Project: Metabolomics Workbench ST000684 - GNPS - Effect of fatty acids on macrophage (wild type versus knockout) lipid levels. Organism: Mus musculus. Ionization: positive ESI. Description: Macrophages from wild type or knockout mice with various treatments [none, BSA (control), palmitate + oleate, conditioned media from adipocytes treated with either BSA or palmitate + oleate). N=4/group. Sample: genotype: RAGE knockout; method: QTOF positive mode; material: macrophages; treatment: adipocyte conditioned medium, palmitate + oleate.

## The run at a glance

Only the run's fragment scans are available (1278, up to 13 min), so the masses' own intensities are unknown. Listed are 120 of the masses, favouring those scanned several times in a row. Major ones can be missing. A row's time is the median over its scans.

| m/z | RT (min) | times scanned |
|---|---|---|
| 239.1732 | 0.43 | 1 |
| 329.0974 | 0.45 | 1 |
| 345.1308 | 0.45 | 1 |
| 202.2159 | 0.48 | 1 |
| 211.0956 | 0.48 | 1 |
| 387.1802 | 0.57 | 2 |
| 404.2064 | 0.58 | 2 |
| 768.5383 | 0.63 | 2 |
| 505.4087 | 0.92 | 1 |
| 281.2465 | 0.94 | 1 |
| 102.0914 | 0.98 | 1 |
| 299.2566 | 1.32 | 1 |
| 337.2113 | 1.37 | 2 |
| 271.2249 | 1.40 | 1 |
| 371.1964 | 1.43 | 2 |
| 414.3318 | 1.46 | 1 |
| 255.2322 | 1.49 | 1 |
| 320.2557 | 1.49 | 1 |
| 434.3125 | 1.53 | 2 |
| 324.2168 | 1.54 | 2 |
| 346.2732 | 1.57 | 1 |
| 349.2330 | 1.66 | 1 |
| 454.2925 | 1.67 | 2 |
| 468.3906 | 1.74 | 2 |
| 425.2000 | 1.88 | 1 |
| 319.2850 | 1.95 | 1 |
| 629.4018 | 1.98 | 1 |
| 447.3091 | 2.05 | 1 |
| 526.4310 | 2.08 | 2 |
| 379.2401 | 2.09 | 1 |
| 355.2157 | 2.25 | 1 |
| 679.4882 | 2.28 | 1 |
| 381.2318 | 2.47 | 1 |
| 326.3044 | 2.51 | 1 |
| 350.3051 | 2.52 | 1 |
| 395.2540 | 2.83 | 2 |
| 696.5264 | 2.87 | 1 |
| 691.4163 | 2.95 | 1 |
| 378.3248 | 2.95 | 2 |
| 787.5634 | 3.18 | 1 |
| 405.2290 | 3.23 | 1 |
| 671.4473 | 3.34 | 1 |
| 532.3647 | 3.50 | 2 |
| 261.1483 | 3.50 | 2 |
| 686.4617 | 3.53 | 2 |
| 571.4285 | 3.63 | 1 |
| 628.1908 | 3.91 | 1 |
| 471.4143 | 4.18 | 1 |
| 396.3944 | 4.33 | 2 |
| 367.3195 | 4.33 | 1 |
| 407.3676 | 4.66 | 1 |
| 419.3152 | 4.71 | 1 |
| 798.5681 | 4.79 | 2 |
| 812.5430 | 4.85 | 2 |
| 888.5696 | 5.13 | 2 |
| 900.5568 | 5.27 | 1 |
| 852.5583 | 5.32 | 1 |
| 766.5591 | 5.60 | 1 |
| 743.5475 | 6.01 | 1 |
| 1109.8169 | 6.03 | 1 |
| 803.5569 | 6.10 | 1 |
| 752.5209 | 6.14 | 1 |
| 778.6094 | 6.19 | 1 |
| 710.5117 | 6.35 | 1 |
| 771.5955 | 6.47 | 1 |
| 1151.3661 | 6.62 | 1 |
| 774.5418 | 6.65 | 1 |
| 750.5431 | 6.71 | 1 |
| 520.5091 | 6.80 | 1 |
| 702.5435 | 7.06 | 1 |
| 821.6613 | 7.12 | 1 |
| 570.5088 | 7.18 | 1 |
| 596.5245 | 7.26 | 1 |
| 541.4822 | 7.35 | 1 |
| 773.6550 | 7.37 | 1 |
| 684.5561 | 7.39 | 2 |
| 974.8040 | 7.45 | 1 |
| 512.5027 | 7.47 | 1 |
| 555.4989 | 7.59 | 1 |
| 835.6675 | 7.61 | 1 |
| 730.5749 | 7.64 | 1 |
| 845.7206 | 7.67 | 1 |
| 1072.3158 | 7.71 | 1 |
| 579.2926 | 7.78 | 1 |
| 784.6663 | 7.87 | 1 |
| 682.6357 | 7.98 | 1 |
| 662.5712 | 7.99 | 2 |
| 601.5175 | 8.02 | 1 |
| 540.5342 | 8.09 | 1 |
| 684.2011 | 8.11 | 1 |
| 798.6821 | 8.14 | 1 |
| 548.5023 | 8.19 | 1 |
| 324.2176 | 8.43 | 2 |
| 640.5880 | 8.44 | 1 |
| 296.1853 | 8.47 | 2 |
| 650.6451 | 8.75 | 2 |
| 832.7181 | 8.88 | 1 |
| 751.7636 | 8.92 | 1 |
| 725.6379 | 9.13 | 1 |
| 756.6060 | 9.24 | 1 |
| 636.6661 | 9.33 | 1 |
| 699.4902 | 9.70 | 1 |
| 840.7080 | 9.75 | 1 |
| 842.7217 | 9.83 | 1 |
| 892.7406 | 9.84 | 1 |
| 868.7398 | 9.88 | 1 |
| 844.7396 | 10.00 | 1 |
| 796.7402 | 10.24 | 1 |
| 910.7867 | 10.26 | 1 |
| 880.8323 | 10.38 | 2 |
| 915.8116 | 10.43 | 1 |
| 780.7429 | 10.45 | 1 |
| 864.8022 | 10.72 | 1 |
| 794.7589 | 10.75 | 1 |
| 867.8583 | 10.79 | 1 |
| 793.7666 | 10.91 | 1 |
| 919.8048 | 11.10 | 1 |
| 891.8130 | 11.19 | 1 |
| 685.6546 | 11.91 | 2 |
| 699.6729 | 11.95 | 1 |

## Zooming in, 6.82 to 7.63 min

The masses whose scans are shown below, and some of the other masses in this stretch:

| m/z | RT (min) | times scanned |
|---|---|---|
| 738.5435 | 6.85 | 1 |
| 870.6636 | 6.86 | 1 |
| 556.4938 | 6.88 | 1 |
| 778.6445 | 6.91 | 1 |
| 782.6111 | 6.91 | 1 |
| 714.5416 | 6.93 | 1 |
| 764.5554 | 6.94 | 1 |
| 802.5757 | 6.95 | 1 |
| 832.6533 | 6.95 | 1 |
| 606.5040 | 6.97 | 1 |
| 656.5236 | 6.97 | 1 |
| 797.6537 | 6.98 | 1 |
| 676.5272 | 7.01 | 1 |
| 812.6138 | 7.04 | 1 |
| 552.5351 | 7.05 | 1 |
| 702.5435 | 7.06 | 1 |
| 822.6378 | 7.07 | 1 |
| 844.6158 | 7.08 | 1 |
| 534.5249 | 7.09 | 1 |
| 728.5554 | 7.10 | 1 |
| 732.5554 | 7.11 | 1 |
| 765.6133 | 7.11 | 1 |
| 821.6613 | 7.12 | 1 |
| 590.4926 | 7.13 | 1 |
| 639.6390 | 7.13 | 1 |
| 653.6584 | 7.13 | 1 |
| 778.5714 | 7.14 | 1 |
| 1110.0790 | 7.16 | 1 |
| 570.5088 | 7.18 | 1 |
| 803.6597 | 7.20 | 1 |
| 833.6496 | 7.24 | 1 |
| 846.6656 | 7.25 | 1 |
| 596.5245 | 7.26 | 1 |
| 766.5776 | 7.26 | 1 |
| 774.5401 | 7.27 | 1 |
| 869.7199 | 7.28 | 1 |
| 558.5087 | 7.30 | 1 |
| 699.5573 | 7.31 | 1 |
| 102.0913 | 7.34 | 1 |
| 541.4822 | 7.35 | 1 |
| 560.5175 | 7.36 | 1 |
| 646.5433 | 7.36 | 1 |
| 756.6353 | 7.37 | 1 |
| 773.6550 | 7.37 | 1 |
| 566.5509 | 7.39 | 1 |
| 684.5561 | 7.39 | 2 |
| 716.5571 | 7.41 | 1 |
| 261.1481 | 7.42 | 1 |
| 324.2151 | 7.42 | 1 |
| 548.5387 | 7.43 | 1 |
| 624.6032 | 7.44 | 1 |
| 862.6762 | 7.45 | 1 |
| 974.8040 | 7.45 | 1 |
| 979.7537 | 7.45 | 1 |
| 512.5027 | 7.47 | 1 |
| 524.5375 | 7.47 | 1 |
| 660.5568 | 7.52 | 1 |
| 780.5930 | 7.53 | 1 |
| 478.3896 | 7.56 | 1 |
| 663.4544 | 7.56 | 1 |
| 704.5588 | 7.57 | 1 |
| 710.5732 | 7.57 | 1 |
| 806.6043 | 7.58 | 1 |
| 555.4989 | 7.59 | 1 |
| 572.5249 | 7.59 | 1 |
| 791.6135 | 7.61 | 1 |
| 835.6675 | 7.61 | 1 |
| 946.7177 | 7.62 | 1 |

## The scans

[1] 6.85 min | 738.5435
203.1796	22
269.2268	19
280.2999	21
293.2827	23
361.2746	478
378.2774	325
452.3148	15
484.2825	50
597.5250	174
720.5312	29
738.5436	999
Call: C42H77NO7P+; most likely C42H76NO7P as [M+H]+. No structure assigned. Class: Glycerophospholipids.
Peak formulas, by exact mass: 738.5436 = C42H77NO7P+ (precursor); 720.5312 = C42H75NO6P+ (H2O lost); 597.5250 = C40H69O3+ (C2H8NO4P lost); 484.2825 = C25H43NO6P+; 361.2746 = C23H37O3+; 293.2827 = C20H37O+; 280.2999 = C19H38N+; 203.1796 = C15H23+

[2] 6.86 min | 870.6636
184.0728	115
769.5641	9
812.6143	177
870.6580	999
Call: Best ion formula, uncertain: C49H93NO9P+. This ion alone may not settle the call.
Peak formulas, by exact mass: 870.6580 = C49H93NO9P+ (precursor); 812.6143 = C46H87NO8P+ (C3H6O lost); 184.0728 = C5H15NO4P+

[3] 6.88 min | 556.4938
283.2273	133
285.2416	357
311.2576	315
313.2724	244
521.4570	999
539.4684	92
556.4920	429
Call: Lipid: DG 30:1 (C33H62O5, [M+NH4]+).
Peak formulas, by exact mass: 556.4920 = C33H66NO5+ (precursor); 539.4684 = C33H63O5+ (NH3 lost); 521.4570 = C33H61O4+ (H2O + NH3 lost); 313.2724 = C19H37O3+; 311.2576 = C19H35O3+; 285.2416 = C17H33O3+; 283.2273 = C17H31O3+

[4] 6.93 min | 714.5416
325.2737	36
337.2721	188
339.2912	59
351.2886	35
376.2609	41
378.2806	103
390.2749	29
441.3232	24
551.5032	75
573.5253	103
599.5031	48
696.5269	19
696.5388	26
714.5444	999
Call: C40H77NO7P+; most likely C40H76NO7P as [M+H]+. No structure assigned.
Peak formulas, by exact mass: 714.5444 = C40H77NO7P+ (precursor); 599.5031 = C39H67O4+; 573.5253 = C38H69O3+ (C2H8NO4P lost); 551.5032 = C35H67O4+ (C5H10NO3P lost); 390.2749 = C20H41NO4P+; 378.2806 = C26H36NO+; 376.2609 = C19H39NO4P+; 351.2886 = C22H39O3+; 339.2912 = C24H37N+•; 337.2721 = C21H37O3+; 325.2737 = C20H37O3+

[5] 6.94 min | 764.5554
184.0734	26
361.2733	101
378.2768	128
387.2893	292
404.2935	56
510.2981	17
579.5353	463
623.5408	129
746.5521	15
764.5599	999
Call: Composition C44H79NO7P+; not identified further. Class: Glycerophospholipids.
Peak formulas, by exact mass: 764.5599 = C44H79NO7P+ (precursor); 623.5408 = C42H71O3+ (C2H8NO4P lost); 579.5353 = C37H71O4+ (C7H8NO3P lost); 387.2893 = C25H39O3+; 361.2733 = C23H37O3+; 184.0734 = C5H15NO4P+

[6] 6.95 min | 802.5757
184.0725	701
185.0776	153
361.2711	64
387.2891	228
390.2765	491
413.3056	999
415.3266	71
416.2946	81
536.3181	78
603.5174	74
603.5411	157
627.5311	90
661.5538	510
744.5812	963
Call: Composition C47H81NO7P+; not identified further. Class: Glycerophospholipids.
Peak formulas, by exact mass: 744.5812 = C46H81O5P+•; 661.5538 = C45H73O3+ (C2H8NO4P lost); 627.5311 = C41H71O4+ (C6H10NO3P lost); 416.2946 = C29H38NO+; 413.3056 = C27H41O3+; 390.2765 = C20H41NO4P+; 387.2891 = C25H39O3+; 184.0725 = C5H15NO4P+

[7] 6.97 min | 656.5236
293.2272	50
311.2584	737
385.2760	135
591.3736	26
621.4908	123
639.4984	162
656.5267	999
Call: DG 16:1_22:6, C41H66O5, [M+NH4]+; diacylglycerol by its class-specific fragments.
Peak formulas, by exact mass: 656.5267 = C41H70NO5+ (precursor); 639.4984 = C41H67O5+ (NH3 lost); 311.2584 = C19H35O3+; 293.2272 = C22H29+

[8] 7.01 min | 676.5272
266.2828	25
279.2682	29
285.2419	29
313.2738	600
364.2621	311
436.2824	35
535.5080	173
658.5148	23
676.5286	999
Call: Tentative: PE O-32:1 (C37H74NO7P, [M+H]+). (ether phosphatidylethanolamine).
Peak formulas, by exact mass: 676.5286 = C37H75NO7P+ (precursor); 313.2738 = C19H37O3+; 285.2419 = C17H33O3+; 266.2828 = C18H36N+

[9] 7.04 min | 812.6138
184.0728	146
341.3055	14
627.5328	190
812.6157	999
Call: Tentatively the lipid PC 38:3 (C46H86NO8P, [M+H]+).
Peak formulas, by exact mass: 812.6157 = C46H87NO8P+ (precursor); 627.5328 = C41H71O4+; 341.3055 = C21H41O3+; 184.0728 = C5H15NO4P+

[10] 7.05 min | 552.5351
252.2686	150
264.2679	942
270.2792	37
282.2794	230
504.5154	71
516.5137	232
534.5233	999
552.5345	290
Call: Level 3: Cer 18:1;O2/17:0 | C35H69NO3 | [M+H]+.
Peak formulas, by exact mass: 552.5345 = C35H70NO3+ (precursor); 534.5233 = C35H68NO2+ (H2O lost); 516.5137 = C35H66NO+ (2 H2O lost); 504.5154 = C34H66NO+ (CH4O2 lost); 282.2794 = C18H36NO+; 264.2679 = C18H34N+; 252.2686 = C17H34N+

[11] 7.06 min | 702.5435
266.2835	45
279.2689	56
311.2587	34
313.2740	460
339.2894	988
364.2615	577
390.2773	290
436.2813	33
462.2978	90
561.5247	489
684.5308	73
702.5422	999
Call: C39H77NO7P+; most likely C39H76NO7P as [M+H]+. No structure assigned. Class: Glycerophospholipids.
Peak formulas, by exact mass: 702.5422 = C39H77NO7P+ (precursor); 684.5308 = C39H75NO6P+ (H2O lost); 561.5247 = C37H69O3+ (C2H8NO4P lost); 462.2978 = C23H45NO6P+; 390.2773 = C20H41NO4P+; 339.2894 = C21H39O3+; 313.2740 = C19H37O3+; 279.2689 = C19H35O+; 266.2835 = C18H36N+

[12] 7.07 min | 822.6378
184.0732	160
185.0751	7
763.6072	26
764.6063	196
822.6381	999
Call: Lipid: PC O-40:5 (C48H88NO7P, [M+H]+).
Peak formulas, by exact mass: 822.6381 = C48H89NO7P+ (precursor); 764.6063 = C46H85O6P+•; 184.0732 = C5H15NO4P+

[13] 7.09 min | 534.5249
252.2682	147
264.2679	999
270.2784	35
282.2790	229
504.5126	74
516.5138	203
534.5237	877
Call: Appears at about the same time as scan 10, and together they fit one molecule, C35H69NO3, as [M+H]+ there and [M+H-H2O]+ here. So this ion is probably C35H68NO2+.
Peak formulas, by exact mass: 534.5237 = C35H68NO2+ (precursor); 516.5138 = C35H66NO+ (H2O lost); 504.5126 = C34H66NO+ (CH2O lost); 282.2790 = C18H36NO+; 264.2679 = C18H34N+; 252.2682 = C17H34N+

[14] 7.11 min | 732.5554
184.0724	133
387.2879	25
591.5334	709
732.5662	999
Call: Composition C40H79NO8P+; not identified further. Class: Glycerophospholipids.
Peak formulas, by exact mass: 591.5334 = C38H71O4+ (C2H8NO4P lost); 184.0724 = C5H15NO4P+

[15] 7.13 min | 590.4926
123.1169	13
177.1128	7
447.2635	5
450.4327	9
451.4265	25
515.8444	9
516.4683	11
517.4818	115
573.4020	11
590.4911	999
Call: Comes out with scan 10, and the two masses fit one molecule, C35H69NO3, as [M+H]+ there and [M+K]+ here. The ion is then C35H69KNO3+.

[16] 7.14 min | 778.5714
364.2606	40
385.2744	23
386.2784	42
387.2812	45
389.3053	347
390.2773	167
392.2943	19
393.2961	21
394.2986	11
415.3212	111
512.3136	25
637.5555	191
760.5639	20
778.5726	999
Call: C45H81NO7P+; most likely C45H80NO7P as [M+H]+. No structure assigned.
Peak formulas, by exact mass: 778.5726 = C45H81NO7P+ (precursor); 760.5639 = C45H79NO6P+ (H2O lost); 637.5555 = C43H73O3+ (C2H8NO4P lost); 512.3136 = C27H47NO6P+; 415.3212 = C27H43O3+; 392.2943 = C27H38NO+; 389.3053 = C25H41O3+; 385.2744 = C25H37O3+; 364.2606 = C18H39NO4P+

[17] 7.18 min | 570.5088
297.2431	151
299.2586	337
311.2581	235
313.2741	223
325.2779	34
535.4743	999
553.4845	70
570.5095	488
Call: Level 3: DG 31:1 | C34H64O5 | [M+NH4]+. Sum composition; the individual chains are not resolved.
Peak formulas, by exact mass: 570.5095 = C34H68NO5+ (precursor); 553.4845 = C34H65O5+ (NH3 lost); 535.4743 = C34H63O4+ (H2O + NH3 lost); 313.2741 = C19H37O3+; 311.2581 = C19H35O3+; 299.2586 = C18H35O3+; 297.2431 = C18H33O3+

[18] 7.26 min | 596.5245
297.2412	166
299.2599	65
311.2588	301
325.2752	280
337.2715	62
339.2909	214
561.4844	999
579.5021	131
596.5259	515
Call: Composition C36H70NO5+; not identified further. Class: Glycerolipids.
Peak formulas, by exact mass: 596.5259 = C36H70NO5+ (precursor); 561.4844 = C36H65O4+ (H2O + NH3 lost); 325.2752 = C23H35N+•; 311.2588 = C19H35O3+; 297.2412 = C18H33O3+

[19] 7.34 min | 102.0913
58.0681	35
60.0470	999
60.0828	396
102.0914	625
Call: Best ion formula, uncertain: C5H12NO+.

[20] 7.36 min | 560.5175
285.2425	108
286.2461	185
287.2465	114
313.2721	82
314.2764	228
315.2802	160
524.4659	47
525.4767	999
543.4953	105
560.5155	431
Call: Best ion formula, uncertain: C33H68NO5+. The selected precursor is its M+2 isotope peak.

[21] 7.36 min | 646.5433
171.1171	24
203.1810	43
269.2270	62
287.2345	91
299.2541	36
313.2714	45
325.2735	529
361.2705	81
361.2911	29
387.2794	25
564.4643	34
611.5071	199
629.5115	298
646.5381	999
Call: Fragments are those of a diacylglycerol. Mass fits DG 17:1_20:4, C40H68O5, as [M+NH4]+. Chain lengths come from the fragments; sn-positions and double-bond positions are open.
Peak formulas, by exact mass: 646.5381 = C40H72NO5+ (precursor); 629.5115 = C40H69O5+ (NH3 lost); 564.4643 = C34H62NO5+ (C6H10 lost); 325.2735 = C20H37O3+; 269.2270 = C20H29+; 171.1171 = C13H15+

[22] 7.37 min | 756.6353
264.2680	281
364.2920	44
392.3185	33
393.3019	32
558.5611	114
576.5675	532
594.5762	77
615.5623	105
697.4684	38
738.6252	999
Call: [M+H]+ of HexCer 38:1;O2, C44H85NO8. A better scan would help confirm this.
Peak formulas, by exact mass: 738.6252 = C44H84NO7+ (H2O lost); 558.5611 = C38H72NO+ (C6H14O7 lost); 264.2680 = C18H34N+

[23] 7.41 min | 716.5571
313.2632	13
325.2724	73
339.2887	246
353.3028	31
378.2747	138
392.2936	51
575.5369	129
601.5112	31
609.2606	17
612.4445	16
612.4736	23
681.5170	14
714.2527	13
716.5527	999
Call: C40H78NO7P, [M+H]+: PE O-35:2 or an isomer (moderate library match).
Peak formulas, by exact mass: 716.5527 = C40H79NO7P+ (precursor); 575.5369 = C38H71O3+ (C2H8NO4P lost); 378.2747 = C19H41NO4P+; 353.3028 = C22H41O3+; 339.2887 = C21H39O3+; 325.2724 = C20H37O3+

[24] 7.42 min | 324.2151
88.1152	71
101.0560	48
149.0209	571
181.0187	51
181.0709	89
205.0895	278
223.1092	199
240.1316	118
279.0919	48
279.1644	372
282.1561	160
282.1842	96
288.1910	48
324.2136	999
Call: Best ion formula, uncertain: C18H30NO4+. A better scan would help confirm this.

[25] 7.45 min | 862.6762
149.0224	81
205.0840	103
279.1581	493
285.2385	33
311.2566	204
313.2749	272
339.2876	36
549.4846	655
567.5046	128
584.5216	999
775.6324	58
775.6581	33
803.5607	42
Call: Best ion formula, uncertain: C48H94N3NaO6P+. This ion alone may not settle the call.

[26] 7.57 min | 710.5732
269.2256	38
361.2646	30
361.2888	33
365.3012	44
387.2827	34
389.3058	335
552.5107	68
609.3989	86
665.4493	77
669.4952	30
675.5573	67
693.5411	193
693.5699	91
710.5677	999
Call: Composition C45H76NO5+; not identified further. Class: Glycerolipids.
Peak formulas, by exact mass: 710.5677 = C45H76NO5+ (precursor); 693.5699 = C45H75NO4+•; 693.5411 = C45H73O5+ (NH3 lost); 675.5573 = C45H73NO3+•; 389.3058 = C25H41O3+; 361.2888 = C27H37+; 269.2256 = C20H29+

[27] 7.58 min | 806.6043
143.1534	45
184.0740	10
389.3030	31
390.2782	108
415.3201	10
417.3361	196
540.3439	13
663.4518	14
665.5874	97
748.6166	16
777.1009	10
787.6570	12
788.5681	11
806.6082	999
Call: Composition C47H85NO7P+; not identified further. Class: Glycerophospholipids.
Peak formulas, by exact mass: 806.6082 = C47H85NO7P+ (precursor); 665.5874 = C45H77O3+ (C2H8NO4P lost); 540.3439 = C29H51NO6P+; 417.3361 = C27H45O3+; 415.3201 = C27H43O3+; 389.3030 = C25H41O3+; 184.0740 = C5H15NO4P+

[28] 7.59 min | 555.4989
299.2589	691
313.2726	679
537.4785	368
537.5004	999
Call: Best ion formula, uncertain: C34H67O5+. Class: Glycerolipids.
Peak formulas, by exact mass: 313.2726 = C19H37O3+; 299.2589 = C18H35O3+

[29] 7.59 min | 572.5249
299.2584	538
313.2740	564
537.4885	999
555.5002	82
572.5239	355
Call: Fragments are those of a diacylglycerol. Mass fits DG 15:0_16:0, C34H66O5, as [M+NH4]+.
Peak formulas, by exact mass: 572.5239 = C34H70NO5+ (precursor); 555.5002 = C34H67O5+ (NH3 lost); 537.4885 = C34H65O4+ (H2O + NH3 lost); 313.2740 = C19H37O3+; 299.2584 = C18H35O3+

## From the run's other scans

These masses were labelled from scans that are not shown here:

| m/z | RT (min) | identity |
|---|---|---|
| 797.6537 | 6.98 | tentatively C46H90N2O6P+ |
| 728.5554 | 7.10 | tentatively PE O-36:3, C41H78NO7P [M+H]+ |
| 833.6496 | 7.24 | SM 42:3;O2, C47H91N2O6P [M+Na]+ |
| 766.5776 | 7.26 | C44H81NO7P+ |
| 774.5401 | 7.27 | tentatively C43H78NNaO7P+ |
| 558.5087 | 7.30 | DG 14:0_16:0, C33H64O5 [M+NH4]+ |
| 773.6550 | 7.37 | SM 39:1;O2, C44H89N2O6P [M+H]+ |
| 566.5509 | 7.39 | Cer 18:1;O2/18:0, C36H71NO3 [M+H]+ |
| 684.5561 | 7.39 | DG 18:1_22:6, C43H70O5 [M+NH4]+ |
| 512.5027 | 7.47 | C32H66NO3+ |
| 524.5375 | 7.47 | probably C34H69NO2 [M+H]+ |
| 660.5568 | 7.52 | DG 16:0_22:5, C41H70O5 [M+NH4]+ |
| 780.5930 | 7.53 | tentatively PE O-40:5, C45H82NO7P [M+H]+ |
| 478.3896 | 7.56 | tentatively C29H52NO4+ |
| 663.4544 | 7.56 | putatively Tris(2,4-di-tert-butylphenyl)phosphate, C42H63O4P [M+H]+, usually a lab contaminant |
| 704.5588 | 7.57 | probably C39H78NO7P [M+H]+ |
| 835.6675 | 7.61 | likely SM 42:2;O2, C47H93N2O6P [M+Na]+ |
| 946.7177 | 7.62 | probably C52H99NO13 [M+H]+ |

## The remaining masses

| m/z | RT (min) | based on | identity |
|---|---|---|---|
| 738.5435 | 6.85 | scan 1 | probably C42H76NO7P [M+H]+ |
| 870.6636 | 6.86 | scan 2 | tentatively C49H93NO9P+ |
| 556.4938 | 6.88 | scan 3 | DG 30:1, C33H62O5 [M+NH4]+ |
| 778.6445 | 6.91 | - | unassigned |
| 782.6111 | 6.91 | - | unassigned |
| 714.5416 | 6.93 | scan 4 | probably C40H76NO7P [M+H]+ |
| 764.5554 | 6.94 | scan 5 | C44H79NO7P+ |
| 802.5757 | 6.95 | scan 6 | C47H81NO7P+ |
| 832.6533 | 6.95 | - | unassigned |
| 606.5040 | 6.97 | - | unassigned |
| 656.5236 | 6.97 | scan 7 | DG 16:1_22:6, C41H66O5 [M+NH4]+ |
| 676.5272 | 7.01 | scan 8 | tentatively PE O-32:1 or an isomer, C37H74NO7P [M+H]+ |
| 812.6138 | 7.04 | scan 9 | tentatively PC 38:3, C46H86NO8P [M+H]+ |
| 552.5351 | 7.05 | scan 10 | Cer 18:1;O2/17:0, C35H69NO3 [M+H]+ |
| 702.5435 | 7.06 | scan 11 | probably C39H76NO7P [M+H]+ |
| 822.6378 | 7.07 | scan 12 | PC O-40:5, C48H88NO7P [M+H]+ |
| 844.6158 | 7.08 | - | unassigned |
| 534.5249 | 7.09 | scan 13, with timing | probably [M+H-H2O]+ of the molecule that gives 552.5351 (Cer 18:1;O2/17:0) |
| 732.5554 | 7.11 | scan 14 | C40H79NO8P+ |
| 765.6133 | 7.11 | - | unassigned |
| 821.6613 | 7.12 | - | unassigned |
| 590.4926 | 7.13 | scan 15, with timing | probably [M+K]+ of the molecule that gives 552.5351 (Cer 18:1;O2/17:0) |
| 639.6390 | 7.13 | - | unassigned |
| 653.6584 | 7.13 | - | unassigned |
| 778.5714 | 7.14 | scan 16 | probably C45H80NO7P [M+H]+ |
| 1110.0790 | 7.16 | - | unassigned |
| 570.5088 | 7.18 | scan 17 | DG 31:1, C34H64O5 [M+NH4]+ |
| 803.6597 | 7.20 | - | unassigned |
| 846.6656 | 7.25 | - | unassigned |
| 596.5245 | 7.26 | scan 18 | C36H70NO5+ |
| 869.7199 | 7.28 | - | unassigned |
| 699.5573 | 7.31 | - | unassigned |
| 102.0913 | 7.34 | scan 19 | tentatively C5H12NO+ |
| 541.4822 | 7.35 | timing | probably [M+H]+ of the molecule that gives 558.5087 (DG 14:0_16:0) |
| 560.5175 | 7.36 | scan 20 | perhaps an isotope peak of C33H68NO5+ |
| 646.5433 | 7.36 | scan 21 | DG 17:1_20:4, C40H68O5 [M+NH4]+ |
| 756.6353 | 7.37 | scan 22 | likely HexCer 38:1;O2, C44H85NO8 [M+H]+ |
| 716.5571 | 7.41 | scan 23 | tentatively PE O-35:2 or an isomer, C40H78NO7P [M+H]+ |
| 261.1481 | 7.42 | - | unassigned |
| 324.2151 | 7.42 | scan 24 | tentatively C18H30NO4+ |
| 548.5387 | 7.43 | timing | probably [M+H-H2O]+ of the molecule that gives 566.5509 (Cer 18:1;O2/18:0) |
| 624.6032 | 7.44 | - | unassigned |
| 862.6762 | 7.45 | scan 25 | tentatively C48H94N3NaO6P+ |
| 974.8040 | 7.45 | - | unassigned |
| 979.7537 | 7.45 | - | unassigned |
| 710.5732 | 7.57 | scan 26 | C45H76NO5+ |
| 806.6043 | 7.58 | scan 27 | C47H85NO7P+ |
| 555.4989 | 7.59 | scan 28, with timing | probably [M+H]+ of the molecule that gives 572.5249 (DG 15:0_16:0) |
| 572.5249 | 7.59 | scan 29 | DG 15:0_16:0, C34H66O5 [M+NH4]+ |
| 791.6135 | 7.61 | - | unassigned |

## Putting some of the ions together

- At 7.05 min, 3 masses probably come from one molecule, Cer 18:1;O2/17:0 (C35H69NO3): 552.5351 [M+H]+, 590.4926 [M+K]+ and 534.5249 [M+H-H2O]+.
- At 7.30 min, 2 masses probably come from one molecule, DG 14:0_16:0 (C33H64O5): 558.5087 [M+NH4]+ and 541.4822 [M+H]+.
- At 7.39 min, 2 masses probably come from one molecule, Cer 18:1;O2/18:0 (C36H71NO3): 566.5509 [M+H]+ and 548.5387 [M+H-H2O]+.
- At 7.59 min, 2 masses probably come from one molecule, DG 15:0_16:0 (C34H66O5): 572.5249 [M+NH4]+ and 555.4989 [M+H]+.